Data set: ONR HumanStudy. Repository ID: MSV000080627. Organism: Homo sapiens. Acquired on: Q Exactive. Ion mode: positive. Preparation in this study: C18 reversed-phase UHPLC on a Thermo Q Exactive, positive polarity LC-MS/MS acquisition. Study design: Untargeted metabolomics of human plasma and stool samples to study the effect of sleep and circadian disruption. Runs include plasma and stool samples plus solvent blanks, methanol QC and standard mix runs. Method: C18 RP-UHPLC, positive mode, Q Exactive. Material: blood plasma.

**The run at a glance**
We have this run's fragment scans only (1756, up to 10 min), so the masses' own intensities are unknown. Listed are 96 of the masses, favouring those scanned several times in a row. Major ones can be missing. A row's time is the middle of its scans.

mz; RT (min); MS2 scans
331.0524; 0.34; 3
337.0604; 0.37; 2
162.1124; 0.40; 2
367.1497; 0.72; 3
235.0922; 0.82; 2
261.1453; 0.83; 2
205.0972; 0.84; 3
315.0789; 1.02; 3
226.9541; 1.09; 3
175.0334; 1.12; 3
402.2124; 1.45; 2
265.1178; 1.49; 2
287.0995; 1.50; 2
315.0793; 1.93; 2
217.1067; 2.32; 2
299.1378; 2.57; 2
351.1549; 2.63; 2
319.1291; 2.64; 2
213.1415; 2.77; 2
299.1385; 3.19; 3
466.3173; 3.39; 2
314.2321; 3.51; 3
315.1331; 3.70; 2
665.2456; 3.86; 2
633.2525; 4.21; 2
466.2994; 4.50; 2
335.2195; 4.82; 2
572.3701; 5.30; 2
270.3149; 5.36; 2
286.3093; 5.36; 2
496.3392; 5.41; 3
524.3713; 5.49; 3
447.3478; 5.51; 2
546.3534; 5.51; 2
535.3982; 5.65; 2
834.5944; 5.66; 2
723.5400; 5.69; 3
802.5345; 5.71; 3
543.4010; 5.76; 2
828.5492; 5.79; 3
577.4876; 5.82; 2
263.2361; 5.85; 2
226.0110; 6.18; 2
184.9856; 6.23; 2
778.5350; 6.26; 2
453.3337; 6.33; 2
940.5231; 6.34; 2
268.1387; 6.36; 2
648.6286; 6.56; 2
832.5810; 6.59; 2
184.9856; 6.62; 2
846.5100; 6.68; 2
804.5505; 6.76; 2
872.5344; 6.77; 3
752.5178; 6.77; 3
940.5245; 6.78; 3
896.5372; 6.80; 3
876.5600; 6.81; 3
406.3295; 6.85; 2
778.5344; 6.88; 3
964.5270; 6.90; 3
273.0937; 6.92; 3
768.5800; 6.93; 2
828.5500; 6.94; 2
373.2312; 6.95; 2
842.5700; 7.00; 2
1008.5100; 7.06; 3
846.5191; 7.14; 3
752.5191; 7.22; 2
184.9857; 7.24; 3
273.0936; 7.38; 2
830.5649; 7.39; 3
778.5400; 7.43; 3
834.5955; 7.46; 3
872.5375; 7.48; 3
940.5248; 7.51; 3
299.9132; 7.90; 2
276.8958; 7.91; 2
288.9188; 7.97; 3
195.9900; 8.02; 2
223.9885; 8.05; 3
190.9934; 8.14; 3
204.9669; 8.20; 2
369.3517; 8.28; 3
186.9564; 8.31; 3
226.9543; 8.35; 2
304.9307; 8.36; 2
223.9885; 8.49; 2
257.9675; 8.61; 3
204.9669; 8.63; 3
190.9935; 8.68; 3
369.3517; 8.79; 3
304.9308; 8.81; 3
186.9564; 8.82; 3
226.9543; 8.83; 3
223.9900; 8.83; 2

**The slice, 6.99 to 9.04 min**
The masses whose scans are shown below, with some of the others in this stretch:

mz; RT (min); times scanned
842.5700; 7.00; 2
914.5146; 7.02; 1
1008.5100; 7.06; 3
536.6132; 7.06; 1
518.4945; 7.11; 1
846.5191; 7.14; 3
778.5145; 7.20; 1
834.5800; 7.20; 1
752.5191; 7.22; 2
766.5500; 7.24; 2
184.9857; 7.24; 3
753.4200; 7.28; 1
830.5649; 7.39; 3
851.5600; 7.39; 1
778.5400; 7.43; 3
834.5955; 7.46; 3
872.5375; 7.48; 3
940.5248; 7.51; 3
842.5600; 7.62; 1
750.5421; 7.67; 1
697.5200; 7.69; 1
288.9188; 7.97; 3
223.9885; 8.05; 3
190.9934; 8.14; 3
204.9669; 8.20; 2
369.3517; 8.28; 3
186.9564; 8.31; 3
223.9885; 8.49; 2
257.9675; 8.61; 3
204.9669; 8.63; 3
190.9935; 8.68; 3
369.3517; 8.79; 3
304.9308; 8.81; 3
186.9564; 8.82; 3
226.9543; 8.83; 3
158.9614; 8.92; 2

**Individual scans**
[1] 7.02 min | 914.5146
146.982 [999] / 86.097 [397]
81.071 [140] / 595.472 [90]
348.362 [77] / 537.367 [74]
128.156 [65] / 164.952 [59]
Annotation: By mass alone: 86.097 C5H12N+, 81.071 C6H9+. Often a marker: 86.097 (leucine or isoleucine immonium); isomers are possible. No confident formula. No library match.

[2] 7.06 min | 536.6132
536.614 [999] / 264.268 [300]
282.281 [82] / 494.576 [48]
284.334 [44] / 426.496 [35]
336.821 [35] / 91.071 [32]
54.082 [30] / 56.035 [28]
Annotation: Tentative composition C37H78N+.

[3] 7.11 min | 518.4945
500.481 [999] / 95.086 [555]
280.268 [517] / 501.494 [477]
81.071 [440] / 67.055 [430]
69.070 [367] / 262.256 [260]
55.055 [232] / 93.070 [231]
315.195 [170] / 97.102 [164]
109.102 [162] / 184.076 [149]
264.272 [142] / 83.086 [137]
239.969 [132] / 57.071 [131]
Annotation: By mass alone: 95.086 C7H11+, 81.071 C6H9+, 69.070 C5H9+, 67.055 C5H7+, 55.055 C4H7+. No confident formula. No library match.

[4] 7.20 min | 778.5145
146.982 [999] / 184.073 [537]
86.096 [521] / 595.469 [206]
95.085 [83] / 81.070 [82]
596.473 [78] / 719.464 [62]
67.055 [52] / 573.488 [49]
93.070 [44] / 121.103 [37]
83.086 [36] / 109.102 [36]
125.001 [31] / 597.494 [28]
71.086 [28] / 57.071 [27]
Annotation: By mass alone: 95.085 C7H11+, 86.096 C5H12N+, 81.070 C6H9+, 67.055 C5H7+. No confident formula. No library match.

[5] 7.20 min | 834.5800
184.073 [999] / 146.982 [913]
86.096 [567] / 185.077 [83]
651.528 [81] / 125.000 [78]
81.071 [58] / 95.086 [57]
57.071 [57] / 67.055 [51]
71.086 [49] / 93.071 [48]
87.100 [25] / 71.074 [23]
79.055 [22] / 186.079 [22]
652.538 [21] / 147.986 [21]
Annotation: By mass alone: 95.086 C7H11+, 86.096 C5H12N+, 81.071 C6H9+, 67.055 C5H7+, 57.071 C4H9+. No confident formula. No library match.

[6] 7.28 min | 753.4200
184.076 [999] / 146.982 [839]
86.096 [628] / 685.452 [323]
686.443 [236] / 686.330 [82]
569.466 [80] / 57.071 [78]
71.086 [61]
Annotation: By mass alone: 86.096 C5H12N+, 71.086 C5H11+, 57.071 C4H9+. No confident formula. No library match.

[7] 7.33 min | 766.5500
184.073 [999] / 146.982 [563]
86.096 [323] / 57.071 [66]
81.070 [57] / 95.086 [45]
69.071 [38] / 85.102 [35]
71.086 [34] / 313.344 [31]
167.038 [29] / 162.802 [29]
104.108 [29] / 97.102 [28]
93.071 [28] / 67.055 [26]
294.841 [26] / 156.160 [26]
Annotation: By mass alone: 86.096 C5H12N+, 81.070 C6H9+, 57.071 C4H9+. No confident formula. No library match.

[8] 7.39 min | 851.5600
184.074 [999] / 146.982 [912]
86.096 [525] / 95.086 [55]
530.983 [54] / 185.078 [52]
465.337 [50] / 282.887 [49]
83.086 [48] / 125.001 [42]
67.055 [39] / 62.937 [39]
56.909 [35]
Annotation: By mass alone: 95.086 C7H11+, 86.096 C5H12N+. No confident formula. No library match.

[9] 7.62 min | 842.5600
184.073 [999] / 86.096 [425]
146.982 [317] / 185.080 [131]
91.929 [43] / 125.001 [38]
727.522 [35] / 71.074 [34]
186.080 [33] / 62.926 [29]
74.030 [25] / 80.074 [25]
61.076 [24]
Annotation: Tentative composition C47H82NNaO8P+. (p = 0.84) Likely class: Glycerophospholipids.

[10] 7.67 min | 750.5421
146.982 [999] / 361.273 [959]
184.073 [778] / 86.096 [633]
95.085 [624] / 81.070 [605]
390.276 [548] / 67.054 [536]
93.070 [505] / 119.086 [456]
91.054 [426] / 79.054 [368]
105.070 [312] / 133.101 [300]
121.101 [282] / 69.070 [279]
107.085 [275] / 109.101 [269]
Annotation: Ion formula C43H77NO7P+; adduct and structure open. (p = 0.92)

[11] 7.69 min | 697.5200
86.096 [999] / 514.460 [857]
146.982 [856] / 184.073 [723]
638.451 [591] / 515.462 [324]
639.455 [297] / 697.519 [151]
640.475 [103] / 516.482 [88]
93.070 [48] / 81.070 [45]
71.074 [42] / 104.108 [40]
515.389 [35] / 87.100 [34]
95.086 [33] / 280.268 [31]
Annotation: Ion C37H75N2NaO6P+, likely [M+Na]+ of C37H75N2O6P; structure open. (p = 0.86)

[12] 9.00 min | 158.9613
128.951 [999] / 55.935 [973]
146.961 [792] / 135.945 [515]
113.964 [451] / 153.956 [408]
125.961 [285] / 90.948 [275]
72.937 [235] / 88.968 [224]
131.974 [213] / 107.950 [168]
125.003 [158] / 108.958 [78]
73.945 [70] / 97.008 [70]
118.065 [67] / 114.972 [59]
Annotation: Reads as salt cluster ion. (p = 0.80)

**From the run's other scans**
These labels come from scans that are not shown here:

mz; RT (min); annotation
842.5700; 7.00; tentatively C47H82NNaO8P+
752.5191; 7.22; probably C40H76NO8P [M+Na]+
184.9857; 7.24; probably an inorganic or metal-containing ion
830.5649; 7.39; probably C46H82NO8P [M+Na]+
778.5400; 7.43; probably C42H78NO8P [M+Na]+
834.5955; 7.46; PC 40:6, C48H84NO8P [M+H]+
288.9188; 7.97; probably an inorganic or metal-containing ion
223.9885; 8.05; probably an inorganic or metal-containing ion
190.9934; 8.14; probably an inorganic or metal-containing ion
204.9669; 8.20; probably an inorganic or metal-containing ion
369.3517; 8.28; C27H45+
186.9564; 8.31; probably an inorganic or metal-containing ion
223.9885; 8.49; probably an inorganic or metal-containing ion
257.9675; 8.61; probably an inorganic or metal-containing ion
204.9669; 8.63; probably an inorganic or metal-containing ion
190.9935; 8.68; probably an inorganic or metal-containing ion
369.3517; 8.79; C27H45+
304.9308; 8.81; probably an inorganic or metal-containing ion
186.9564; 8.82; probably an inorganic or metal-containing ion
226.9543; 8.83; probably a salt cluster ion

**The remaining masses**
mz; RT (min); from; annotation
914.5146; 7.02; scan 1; unlabelled
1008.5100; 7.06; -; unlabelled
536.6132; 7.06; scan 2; tentatively C37H78N+
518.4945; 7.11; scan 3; unlabelled
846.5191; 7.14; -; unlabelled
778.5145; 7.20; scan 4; unlabelled
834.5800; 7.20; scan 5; unlabelled
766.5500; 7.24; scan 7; unlabelled
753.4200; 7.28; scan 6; unlabelled
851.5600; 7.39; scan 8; unlabelled
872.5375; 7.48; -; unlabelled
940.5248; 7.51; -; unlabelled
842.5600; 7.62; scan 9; tentatively C47H82NNaO8P+
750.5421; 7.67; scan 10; C43H77NO7P+
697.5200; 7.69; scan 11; probably C37H75N2O6P [M+Na]+
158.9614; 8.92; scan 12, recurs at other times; probably a salt cluster ion (perhaps background, or a peak's tail)